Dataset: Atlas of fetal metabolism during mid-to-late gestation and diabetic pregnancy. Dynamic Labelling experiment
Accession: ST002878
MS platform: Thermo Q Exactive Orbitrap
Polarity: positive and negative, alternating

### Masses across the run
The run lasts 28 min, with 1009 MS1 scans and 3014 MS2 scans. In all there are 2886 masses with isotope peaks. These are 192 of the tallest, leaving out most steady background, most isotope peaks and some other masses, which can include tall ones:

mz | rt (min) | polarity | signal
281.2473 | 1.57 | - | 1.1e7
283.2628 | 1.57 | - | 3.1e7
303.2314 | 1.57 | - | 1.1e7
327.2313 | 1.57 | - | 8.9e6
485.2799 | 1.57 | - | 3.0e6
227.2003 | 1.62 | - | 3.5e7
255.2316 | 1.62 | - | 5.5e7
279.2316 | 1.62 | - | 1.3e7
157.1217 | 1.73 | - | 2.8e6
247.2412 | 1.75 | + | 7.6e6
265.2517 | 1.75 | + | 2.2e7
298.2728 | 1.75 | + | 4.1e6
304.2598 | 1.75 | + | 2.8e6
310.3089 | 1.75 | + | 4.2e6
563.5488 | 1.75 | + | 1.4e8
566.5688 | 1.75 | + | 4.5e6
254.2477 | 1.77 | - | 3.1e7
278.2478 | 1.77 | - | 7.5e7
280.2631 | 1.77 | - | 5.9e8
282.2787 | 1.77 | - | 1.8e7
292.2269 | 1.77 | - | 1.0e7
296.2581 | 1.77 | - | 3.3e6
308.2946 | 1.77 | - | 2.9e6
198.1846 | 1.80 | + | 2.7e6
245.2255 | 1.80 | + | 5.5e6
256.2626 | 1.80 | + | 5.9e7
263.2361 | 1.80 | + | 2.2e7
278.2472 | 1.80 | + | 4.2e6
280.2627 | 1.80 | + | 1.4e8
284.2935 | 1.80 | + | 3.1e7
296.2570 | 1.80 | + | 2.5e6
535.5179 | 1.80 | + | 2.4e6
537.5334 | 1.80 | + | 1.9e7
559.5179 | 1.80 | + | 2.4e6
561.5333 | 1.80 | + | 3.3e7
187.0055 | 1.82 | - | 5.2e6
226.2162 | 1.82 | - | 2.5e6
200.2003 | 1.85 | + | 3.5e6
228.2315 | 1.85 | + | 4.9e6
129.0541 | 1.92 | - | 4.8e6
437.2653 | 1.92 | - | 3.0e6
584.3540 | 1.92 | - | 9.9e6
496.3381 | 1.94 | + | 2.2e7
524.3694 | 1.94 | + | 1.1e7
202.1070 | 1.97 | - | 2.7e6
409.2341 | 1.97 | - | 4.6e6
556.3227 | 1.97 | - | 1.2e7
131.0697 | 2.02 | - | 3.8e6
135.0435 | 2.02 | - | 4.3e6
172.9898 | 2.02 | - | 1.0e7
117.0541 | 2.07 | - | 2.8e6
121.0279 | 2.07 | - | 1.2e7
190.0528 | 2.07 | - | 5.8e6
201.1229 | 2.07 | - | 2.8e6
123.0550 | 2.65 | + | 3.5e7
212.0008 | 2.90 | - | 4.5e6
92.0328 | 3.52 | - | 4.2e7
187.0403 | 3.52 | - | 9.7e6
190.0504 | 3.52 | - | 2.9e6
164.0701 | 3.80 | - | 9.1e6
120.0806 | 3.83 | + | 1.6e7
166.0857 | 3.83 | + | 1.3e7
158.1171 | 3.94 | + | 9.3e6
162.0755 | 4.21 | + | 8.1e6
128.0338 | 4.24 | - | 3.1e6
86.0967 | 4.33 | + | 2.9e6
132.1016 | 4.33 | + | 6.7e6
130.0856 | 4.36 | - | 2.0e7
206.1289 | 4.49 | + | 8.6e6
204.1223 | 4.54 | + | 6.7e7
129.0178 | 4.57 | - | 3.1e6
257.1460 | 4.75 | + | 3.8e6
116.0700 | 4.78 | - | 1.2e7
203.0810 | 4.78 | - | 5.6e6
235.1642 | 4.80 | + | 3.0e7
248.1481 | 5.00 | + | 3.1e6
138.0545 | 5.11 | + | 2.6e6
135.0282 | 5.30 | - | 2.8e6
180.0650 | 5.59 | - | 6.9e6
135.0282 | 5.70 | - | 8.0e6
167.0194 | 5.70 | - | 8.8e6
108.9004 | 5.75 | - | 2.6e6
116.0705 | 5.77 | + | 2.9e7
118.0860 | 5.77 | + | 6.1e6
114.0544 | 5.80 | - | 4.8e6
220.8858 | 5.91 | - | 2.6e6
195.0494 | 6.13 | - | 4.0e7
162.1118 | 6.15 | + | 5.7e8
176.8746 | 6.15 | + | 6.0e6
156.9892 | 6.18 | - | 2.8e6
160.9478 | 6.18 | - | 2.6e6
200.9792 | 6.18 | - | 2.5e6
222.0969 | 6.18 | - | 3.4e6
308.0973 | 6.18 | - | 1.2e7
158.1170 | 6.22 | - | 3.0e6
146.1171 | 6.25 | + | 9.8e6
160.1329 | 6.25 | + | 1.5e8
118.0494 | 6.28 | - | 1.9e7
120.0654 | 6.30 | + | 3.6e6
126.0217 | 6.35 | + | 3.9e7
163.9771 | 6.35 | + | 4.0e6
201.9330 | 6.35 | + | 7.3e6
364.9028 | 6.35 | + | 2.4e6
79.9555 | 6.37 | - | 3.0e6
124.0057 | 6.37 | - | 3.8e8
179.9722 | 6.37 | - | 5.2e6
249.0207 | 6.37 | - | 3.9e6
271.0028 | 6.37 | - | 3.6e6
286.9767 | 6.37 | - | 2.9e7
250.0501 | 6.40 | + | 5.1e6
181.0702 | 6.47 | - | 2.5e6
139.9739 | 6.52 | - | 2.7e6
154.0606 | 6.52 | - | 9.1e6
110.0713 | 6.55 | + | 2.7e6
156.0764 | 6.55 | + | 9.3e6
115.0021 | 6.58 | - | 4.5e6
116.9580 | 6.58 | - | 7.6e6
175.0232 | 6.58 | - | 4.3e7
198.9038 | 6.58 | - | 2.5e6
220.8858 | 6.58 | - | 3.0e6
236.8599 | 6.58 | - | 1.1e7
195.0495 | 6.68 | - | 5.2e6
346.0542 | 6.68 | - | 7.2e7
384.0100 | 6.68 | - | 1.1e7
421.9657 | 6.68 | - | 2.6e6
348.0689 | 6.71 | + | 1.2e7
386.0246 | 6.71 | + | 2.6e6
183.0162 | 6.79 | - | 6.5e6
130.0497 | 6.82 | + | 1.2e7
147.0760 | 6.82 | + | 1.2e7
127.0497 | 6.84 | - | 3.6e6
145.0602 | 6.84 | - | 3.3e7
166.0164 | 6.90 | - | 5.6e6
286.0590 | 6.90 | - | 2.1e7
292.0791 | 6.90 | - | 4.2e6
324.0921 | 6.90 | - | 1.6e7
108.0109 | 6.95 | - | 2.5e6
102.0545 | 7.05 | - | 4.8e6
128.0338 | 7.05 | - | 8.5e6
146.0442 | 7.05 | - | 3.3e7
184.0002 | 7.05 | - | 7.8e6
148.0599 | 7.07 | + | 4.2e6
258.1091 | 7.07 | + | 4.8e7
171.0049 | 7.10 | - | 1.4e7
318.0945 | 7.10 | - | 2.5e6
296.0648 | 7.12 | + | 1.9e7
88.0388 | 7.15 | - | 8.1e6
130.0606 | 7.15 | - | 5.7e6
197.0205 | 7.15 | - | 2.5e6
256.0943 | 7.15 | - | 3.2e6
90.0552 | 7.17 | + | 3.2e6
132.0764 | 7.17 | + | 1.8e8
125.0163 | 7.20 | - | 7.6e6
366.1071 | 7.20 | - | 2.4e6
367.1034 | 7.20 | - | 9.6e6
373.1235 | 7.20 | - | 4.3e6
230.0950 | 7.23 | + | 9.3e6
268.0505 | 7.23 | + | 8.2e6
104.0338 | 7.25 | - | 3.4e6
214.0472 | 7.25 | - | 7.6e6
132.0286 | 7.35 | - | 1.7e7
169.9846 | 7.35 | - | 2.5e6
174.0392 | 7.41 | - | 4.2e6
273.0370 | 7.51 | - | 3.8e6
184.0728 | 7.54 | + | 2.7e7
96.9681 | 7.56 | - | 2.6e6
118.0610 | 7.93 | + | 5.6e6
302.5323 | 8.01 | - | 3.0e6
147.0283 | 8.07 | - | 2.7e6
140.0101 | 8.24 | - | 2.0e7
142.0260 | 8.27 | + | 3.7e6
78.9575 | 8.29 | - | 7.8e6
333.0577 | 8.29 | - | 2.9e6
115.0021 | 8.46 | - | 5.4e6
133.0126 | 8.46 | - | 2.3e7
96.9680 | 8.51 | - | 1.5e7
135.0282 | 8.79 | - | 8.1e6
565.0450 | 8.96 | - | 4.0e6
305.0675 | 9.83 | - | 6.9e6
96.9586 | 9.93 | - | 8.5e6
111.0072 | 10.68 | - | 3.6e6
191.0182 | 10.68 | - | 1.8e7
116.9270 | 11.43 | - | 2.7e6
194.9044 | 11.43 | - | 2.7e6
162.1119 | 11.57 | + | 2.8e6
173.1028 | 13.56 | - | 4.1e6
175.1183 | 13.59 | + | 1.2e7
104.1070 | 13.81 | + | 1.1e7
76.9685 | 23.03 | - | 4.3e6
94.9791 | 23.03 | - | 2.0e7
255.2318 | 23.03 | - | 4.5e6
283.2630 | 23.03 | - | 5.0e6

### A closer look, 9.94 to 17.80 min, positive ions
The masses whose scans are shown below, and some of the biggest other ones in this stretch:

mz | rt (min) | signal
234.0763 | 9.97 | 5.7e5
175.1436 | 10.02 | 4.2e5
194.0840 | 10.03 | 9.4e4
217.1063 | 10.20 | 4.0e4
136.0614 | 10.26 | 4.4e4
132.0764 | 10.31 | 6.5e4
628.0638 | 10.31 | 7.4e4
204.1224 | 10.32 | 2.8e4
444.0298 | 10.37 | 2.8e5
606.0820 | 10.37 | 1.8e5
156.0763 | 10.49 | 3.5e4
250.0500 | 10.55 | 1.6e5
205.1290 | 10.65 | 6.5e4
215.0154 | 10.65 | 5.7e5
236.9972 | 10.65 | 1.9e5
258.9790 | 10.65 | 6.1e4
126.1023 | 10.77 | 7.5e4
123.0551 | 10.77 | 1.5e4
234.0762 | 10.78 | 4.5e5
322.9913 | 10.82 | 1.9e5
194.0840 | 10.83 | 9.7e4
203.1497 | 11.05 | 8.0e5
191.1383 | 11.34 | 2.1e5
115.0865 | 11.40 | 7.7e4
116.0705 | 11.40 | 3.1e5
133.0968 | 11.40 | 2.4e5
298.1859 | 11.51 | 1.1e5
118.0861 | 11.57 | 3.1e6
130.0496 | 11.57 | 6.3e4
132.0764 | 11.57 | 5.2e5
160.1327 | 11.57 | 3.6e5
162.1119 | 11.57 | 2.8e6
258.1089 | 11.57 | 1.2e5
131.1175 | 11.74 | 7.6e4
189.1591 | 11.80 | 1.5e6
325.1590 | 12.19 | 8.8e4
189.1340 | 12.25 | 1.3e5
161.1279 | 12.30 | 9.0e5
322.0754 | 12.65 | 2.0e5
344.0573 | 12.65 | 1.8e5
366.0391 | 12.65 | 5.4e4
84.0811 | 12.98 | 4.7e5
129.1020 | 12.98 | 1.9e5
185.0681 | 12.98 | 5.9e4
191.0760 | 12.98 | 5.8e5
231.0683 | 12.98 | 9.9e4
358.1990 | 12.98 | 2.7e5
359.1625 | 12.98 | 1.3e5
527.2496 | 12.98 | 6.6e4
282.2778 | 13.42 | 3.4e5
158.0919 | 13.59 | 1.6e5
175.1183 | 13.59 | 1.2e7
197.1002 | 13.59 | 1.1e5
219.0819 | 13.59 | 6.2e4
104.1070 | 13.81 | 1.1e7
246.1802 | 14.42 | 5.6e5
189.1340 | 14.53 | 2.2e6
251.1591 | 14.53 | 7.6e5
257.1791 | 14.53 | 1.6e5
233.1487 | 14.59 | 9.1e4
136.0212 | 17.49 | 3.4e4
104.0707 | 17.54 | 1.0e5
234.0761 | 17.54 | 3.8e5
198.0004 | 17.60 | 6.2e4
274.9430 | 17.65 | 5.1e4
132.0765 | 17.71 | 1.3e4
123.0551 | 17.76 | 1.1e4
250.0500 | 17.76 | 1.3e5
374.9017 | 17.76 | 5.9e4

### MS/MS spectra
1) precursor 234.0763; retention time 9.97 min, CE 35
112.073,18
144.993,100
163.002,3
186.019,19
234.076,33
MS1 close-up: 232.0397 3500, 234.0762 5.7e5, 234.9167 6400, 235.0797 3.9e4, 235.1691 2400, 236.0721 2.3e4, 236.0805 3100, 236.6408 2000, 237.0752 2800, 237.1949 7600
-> Tentatively C[N+](C)(CCO)CCCS(=O)(=O)[O-] (C7H17NO4S, [M+Na]+). Confidence 0.53. Class: Organic sulfonic acids and derivatives.
Ranked candidates for C7H17NO4S [M+Na]+: C[N+](C)(CCO)CCCS(=O)(=O)[O-]: 53% | other: 47%
Fragment ions: 234.076 precursor | 144.993 C3H6NaO3S+ | 112.073 C4H11NNaO+

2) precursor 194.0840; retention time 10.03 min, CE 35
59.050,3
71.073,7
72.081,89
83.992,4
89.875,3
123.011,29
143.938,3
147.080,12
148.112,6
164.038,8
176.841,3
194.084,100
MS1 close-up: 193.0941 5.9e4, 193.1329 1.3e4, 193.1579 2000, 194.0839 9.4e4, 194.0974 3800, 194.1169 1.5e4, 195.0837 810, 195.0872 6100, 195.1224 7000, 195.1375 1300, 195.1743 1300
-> Best ion formula, uncertain: C7H16NO3S+. Confidence 0.77.
Fragment ions: 194.084 precursor | 164.038 C5H10NO3S+ | 123.011 C3H7O3S+ | 72.081 C4H10N+

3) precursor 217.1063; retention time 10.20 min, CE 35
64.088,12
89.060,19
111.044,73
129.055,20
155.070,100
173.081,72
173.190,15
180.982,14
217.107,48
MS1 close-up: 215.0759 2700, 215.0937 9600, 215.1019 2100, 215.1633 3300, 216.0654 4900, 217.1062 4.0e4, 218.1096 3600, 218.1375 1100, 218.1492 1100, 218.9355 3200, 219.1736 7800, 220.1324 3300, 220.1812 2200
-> Composition C10H17O5+; not identified further. A better scan would help confirm this. Confidence 0.97.
Fragment ions: 217.107 precursor | 173.081 C8H13O4+ | 155.070 C8H11O3+ | 129.055 C6H9O3+ | 111.044 C6H7O2+ | 89.060 C4H9O2+

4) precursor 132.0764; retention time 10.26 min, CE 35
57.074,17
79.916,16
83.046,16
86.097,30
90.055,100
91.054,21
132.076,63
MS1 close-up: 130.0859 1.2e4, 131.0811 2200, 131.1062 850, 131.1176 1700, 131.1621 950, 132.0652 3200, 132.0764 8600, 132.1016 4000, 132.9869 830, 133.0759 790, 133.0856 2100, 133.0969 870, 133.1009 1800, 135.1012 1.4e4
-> Composition C4H10N3O2+; not identified further. A better scan would help confirm this.

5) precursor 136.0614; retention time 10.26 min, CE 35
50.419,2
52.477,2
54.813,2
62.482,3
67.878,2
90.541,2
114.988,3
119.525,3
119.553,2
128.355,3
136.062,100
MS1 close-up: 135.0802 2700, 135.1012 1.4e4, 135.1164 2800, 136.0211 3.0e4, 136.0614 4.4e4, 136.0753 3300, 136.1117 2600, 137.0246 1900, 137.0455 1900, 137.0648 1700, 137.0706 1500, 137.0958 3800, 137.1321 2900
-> Best ion formula, uncertain: C5H6N5+. Possibly formed in the source.

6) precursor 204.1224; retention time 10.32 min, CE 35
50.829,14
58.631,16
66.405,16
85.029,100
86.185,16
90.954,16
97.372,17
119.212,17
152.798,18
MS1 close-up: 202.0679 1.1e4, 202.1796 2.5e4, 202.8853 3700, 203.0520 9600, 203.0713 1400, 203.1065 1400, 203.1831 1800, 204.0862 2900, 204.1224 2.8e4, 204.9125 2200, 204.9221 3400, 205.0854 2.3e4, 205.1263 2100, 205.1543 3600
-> Composition C9H18NO4+; not identified further. A better scan would help confirm this. Much of the strong signal is not assigned to this ion.

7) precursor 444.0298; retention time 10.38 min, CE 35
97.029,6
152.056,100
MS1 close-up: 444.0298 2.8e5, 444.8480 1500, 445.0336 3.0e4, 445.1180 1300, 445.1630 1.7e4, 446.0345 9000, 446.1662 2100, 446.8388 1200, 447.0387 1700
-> Likely Guanosine diphosphate, Nc1nc(=O)c2ncn(C3OC(COP(=O)(O)OP(=O)(O)O)C(O)C3O)c2[nH]1 (C10H15N5O11P2, [M+H]+). Confidence 0.74. Class: Purine nucleotides.
Ranked candidates for C10H15N5O11P2 [M+H]+: Guanosine diphosphate, Nc1nc(=O)c2ncn(C3OC(COP(=O)(O)OP(=O)(O)O)C(O)C3O)c2[nH]1: 74% | other: 26%
Fragment ions: 152.056 C5H6N5O+ protonated guanine | 97.029 C5H5O2+

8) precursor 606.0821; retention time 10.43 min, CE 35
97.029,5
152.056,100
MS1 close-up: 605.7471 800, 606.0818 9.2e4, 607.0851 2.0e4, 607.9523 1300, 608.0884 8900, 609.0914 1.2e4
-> Tentatively Guanosine diphosphate mannose, Nc1nc2c(ncn2C2OC(COP(=O)(O)OP(=O)(O)OC3OC(CO)C(O)C(O)C3O)C(O)C2O)c(=O)[nH]1 or a related isomer (C16H25N5O16P2, [M+H]+). Confidence 0.54. Class: Purine nucleotides.
Fragment ions: 152.056 C5H6N5O+ | 97.029 C5H5O2+

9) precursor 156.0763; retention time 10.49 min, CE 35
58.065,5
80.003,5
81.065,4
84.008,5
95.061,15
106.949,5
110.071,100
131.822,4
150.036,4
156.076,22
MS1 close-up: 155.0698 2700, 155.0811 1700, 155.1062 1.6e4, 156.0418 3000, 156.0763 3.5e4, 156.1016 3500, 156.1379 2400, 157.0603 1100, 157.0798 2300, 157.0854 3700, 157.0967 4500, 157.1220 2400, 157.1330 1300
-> Tentatively histidine, NC(Cc1c[nH]cn1)C(=O)O (C6H9N3O2, [M+H]+). Confidence 0.55.
Ranked candidates for C6H9N3O2 [M+H]+: histidine, NC(Cc1c[nH]cn1)C(=O)O: 55% | 2-amino-1,3-diazabicyclo[3.2.0]hept-2-ene-7-carboxylic acid, NC1=NCC2CC(C(=O)O)N12: 3% | other: 42%
Fragment ions: 156.076 precursor | 110.071 C5H8N3+ | 95.061 C5H7N2+ | 84.008 C3H2NO2+ | 58.065 C3H8N+

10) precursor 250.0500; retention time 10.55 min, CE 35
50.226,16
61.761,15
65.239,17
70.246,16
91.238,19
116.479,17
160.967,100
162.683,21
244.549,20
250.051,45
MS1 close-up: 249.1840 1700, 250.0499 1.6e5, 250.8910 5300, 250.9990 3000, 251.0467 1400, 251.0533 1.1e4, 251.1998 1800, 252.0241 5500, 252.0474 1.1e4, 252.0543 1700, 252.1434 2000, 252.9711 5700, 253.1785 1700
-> Composition C7H17KNO4S+; not identified further. Another ion of the same compound would help confirm this.

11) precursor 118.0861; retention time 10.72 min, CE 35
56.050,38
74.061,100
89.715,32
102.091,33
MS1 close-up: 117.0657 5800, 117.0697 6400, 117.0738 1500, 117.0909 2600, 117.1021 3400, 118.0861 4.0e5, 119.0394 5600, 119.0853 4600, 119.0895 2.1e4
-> Composition C5H12NO2+; not identified further. Confidence 0.98.
Fragment ions: 74.061 C3H8NO+ | 56.050 C3H6N+

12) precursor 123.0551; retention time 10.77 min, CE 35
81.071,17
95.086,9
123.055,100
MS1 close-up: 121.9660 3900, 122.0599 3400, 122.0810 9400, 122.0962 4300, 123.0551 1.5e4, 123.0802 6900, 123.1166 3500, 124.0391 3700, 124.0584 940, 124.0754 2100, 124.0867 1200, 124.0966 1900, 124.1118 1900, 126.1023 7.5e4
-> Composition C6H7N2O+; not identified further. A better scan would help confirm this.

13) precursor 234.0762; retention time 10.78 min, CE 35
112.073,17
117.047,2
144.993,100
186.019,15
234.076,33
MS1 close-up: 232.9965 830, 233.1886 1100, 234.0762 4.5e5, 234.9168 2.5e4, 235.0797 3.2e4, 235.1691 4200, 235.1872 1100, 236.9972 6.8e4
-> Tentatively C[N+](C)(CCO)CCCS(=O)(=O)[O-] (C7H17NO4S, [M+Na]+). Confidence 0.53. Class: Organic sulfonic acids and derivatives.
Ranked candidates for C7H17NO4S [M+Na]+: C[N+](C)(CCO)CCCS(=O)(=O)[O-]: 53% | other: 47%
Fragment ions: 234.076 precursor | 144.993 C3H6NaO3S+ | 112.073 C4H11NNaO+

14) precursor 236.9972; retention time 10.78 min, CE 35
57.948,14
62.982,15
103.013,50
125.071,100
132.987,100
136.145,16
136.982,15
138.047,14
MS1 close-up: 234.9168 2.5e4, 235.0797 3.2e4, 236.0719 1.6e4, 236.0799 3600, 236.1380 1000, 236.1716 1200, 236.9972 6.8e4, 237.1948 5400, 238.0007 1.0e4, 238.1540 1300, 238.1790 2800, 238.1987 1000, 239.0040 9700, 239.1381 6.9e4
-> Reads as inorganic or metal-containing ion. A better scan would help confirm this. Confidence 0.78.

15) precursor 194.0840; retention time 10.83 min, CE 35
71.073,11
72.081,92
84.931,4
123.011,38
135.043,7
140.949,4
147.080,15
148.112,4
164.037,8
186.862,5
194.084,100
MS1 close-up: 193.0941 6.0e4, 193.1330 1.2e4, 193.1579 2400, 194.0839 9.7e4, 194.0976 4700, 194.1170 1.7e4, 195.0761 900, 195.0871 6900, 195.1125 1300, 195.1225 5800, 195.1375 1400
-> Best ion formula, uncertain: C7H16NO3S+. Confidence 0.77.
Fragment ions: 194.084 precursor | 164.037 C5H10NO3S+ | 123.011 C3H7O3S+ | 72.081 C4H10N+

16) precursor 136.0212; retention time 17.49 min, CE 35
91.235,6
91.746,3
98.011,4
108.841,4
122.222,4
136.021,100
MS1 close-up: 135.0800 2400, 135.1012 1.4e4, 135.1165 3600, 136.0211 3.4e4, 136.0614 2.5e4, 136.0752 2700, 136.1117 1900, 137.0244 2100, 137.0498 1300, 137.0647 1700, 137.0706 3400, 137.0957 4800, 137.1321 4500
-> Composition C7H6NS+; not identified further. A better scan would help confirm this.

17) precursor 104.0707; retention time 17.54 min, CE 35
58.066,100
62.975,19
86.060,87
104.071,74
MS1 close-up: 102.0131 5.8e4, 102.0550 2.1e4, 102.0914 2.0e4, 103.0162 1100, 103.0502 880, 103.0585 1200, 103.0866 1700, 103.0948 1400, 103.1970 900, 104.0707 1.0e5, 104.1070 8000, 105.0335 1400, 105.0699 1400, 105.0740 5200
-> Best ion formula, uncertain: C4H10NO2+. Confidence 0.85.
Ranked candidates for C4H9NO2 [M+H]+: 1-amino-1-hydroxybutan-2-one, CCC(=O)C(N)O: 22% | N-(2-hydroxypropan-2-yl)formamide, CC(C)(O)NC=O: 6% | 3-aminoisobutanoic acid, CC(CN)C(=O)O: 3% | other: 69%
Fragment ions: 104.071 precursor | 86.060 C4H8NO+ | 58.066 C3H8N+

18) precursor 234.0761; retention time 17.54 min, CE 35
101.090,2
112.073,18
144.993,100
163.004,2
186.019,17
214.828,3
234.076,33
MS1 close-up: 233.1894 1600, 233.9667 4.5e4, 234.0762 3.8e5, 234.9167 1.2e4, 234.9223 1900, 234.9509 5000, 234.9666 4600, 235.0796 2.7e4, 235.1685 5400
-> Tentatively C[N+](C)(CCO)CCCS(=O)(=O)[O-] (C7H17NO4S, [M+Na]+). Confidence 0.53. Class: Organic sulfonic acids and derivatives.
Ranked candidates for C7H17NO4S [M+Na]+: C[N+](C)(CCO)CCCS(=O)(=O)[O-]: 53% | other: 47%
Fragment ions: 234.076 precursor | 144.993 C3H6NaO3S+ | 112.073 C4H11NNaO+

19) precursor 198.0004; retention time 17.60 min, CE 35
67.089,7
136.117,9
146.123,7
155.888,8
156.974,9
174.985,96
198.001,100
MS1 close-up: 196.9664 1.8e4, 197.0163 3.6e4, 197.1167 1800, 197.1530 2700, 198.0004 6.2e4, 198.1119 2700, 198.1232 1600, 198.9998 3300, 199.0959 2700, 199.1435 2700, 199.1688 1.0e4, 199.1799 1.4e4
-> Reads as inorganic or metal-containing ion. Confidence 0.65.

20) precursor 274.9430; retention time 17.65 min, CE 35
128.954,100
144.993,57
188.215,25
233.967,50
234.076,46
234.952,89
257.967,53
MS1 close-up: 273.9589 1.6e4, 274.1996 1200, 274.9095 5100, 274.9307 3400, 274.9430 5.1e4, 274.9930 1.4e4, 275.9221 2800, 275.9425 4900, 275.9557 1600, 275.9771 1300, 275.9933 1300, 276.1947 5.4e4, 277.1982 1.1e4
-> Reads as inorganic or metal-containing ion. Confidence 0.80.

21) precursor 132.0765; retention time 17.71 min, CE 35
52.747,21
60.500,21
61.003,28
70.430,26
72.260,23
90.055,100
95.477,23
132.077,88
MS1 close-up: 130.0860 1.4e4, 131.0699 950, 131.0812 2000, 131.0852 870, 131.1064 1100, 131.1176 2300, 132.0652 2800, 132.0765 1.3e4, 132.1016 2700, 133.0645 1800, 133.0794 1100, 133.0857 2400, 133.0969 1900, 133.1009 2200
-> Likely Creatine, CN(CC(=O)O)C(=N)N (C4H9N3O2, [M+H]+). A better scan would help confirm this. Confidence 0.84.
Ranked candidates for C4H9N3O2 [M+H]+: Creatine, CN(CC(=O)O)C(=N)N: 84% | other: 16%
Fragment ions: 132.077 precursor | 90.055 C3H8NO2+

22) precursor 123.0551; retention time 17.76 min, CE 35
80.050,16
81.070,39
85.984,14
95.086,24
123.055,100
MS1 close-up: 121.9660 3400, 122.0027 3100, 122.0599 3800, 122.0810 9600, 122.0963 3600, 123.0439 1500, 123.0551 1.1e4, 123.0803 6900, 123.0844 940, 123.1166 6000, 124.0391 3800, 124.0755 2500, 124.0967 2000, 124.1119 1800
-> Best ion formula, uncertain: C6H7N2O+. The spectrum may be mixed.

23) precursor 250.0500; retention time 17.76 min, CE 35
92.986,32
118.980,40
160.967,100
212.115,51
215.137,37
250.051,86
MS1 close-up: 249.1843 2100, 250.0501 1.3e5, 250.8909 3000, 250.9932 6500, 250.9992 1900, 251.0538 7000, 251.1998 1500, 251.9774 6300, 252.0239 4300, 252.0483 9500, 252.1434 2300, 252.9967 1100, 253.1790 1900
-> Reads as inorganic or metal-containing ion. Confidence 0.65.

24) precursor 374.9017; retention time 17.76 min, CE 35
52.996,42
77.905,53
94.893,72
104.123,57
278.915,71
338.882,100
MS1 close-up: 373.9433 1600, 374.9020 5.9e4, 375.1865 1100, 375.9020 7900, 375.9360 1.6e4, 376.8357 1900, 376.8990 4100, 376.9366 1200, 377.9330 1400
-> Reads as inorganic or metal-containing ion. Confidence 0.65.

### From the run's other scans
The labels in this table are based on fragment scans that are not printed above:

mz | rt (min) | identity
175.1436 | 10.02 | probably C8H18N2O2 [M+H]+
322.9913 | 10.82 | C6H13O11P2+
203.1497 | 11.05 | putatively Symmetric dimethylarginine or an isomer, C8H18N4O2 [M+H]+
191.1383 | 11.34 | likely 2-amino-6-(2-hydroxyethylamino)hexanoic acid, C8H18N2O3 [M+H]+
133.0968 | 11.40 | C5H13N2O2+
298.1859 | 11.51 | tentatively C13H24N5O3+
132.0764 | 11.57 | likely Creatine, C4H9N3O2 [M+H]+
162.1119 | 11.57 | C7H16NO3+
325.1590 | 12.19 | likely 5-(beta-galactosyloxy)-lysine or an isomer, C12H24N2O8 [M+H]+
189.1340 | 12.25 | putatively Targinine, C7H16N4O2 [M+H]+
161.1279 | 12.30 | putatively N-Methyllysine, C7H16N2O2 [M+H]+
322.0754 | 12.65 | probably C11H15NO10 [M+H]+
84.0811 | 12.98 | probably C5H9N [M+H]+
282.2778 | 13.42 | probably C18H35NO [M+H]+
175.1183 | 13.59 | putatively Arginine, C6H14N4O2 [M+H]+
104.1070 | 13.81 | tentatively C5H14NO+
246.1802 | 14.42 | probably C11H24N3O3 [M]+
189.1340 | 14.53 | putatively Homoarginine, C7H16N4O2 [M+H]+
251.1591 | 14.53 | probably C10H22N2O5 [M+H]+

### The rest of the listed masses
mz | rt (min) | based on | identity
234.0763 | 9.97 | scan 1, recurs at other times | tentatively C[N+](C)(CCO)CCCS(=O)(=O)[O-], C7H17NO4S [M+Na]+, usually a lab contaminant (perhaps background, or a peak's tail)
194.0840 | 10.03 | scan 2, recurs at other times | tentatively C7H16NO3S+ (perhaps background, or a peak's tail)
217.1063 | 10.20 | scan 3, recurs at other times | probably C10H17O5+ (perhaps background, or a peak's tail)
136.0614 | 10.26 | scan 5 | tentatively C5H6N5+
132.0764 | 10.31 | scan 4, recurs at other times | probably C4H10N3O2+ (perhaps background, or a peak's tail)
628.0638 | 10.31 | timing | probably [M+Na]+ of the molecule that gives 606.0820 (tentatively Guanosine diphosphate mannose or an isomer)
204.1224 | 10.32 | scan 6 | probably C9H18NO4+ (the spectrum may be mixed)
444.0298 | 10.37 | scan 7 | likely Guanosine diphosphate, C10H15N5O11P2 [M+H]+
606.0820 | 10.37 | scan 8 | tentatively Guanosine diphosphate mannose or an isomer, C16H25N5O16P2 [M+H]+
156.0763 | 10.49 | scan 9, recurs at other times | tentatively histidine, C6H9N3O2 [M+H]+ (perhaps background, or a peak's tail)
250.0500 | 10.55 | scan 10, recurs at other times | probably C7H17KNO4S+ (perhaps background, or a peak's tail)
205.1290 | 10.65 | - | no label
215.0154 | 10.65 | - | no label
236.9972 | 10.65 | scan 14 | probably an inorganic or metal-containing ion
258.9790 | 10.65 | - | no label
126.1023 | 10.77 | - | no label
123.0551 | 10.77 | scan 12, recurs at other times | probably C6H7N2O+ (perhaps background, or a peak's tail)
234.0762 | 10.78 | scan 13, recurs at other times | tentatively C[N+](C)(CCO)CCCS(=O)(=O)[O-], C7H17NO4S [M+Na]+, usually a lab contaminant (perhaps background, or a peak's tail)
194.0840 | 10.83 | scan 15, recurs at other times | tentatively C7H16NO3S+ (perhaps background, or a peak's tail)
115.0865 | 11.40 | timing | probably [M+H-H2O]+ of the molecule that gives 133.0968 (C5H12N2O2)
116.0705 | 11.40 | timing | probably [M+H-NH3]+ of the molecule that gives 133.0968 (C5H12N2O2)
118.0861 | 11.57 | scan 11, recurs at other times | C5H12NO2+ (perhaps background, or a peak's tail)
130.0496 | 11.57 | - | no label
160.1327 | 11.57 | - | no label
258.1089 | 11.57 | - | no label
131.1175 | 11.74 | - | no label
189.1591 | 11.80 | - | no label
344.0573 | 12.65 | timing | probably [M+Na]+ of the molecule that gives 322.0754 (C11H15NO10)
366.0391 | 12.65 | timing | probably [M+2Na-H]+ of the molecule that gives 322.0754 (C11H15NO10)
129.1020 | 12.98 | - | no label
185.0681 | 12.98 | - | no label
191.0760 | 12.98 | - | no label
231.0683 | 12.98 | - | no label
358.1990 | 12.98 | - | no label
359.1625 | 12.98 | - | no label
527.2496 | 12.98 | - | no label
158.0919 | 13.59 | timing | probably [M+H-NH3]+ of the molecule that gives 175.1183 (putatively Arginine)
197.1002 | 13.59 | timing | probably [M+Na]+ of the molecule that gives 175.1183 (putatively Arginine)
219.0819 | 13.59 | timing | probably [M+2Na-H]+ of the molecule that gives 175.1183 (putatively Arginine)
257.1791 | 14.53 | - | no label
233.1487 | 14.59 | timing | probably [M+H-H2O]+ of the molecule that gives 251.1591 (C10H22N2O5)
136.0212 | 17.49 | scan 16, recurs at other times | probably C7H6NS+ (perhaps background, or a peak's tail)
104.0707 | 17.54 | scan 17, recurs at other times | tentatively C4H10NO2+ (perhaps background, or a peak's tail)
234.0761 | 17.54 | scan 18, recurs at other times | tentatively C[N+](C)(CCO)CCCS(=O)(=O)[O-], C7H17NO4S [M+Na]+, usually a lab contaminant (perhaps background, or a peak's tail)
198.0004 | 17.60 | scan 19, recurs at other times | probably an inorganic or metal-containing ion (perhaps background, or a peak's tail)
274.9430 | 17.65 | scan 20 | probably an inorganic or metal-containing ion
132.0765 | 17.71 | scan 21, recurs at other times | likely Creatine, C4H9N3O2 [M+H]+ (perhaps background, or a peak's tail)
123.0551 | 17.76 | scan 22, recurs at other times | tentatively C6H7N2O+ (the spectrum may be mixed) (perhaps background, or a peak's tail)
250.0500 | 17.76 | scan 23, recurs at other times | probably an inorganic or metal-containing ion (perhaps background, or a peak's tail)
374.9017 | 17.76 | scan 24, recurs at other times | probably an inorganic or metal-containing ion (perhaps background, or a peak's tail)

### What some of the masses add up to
- At 10.37 min, 2 masses probably come from one molecule, tentatively Guanosine diphosphate mannose or an isomer (C16H25N5O16P2): 606.0820 [M+H]+ and 628.0638 [M+Na]+.
- At 11.40 min, 3 masses probably come from one molecule, C5H12N2O2: 133.0968 [M+H]+, 115.0865 [M+H-H2O]+ and 116.0705 [M+H-NH3]+.
- At 12.65 min, 3 masses probably come from one molecule, C11H15NO10: 322.0754 [M+H]+, 344.0573 [M+Na]+ and 366.0391 [M+2Na-H]+.
- At 13.59 min, 4 masses probably come from one molecule, putatively Arginine (C6H14N4O2): 175.1183 [M+H]+, 197.1002 [M+Na]+, 219.0819 [M+2Na-H]+ and 158.0919 [M+H-NH3]+.
- At 14.53 min, 2 masses probably come from one molecule, C10H22N2O5: 251.1591 [M+H]+ and 233.1487 [M+H-H2O]+.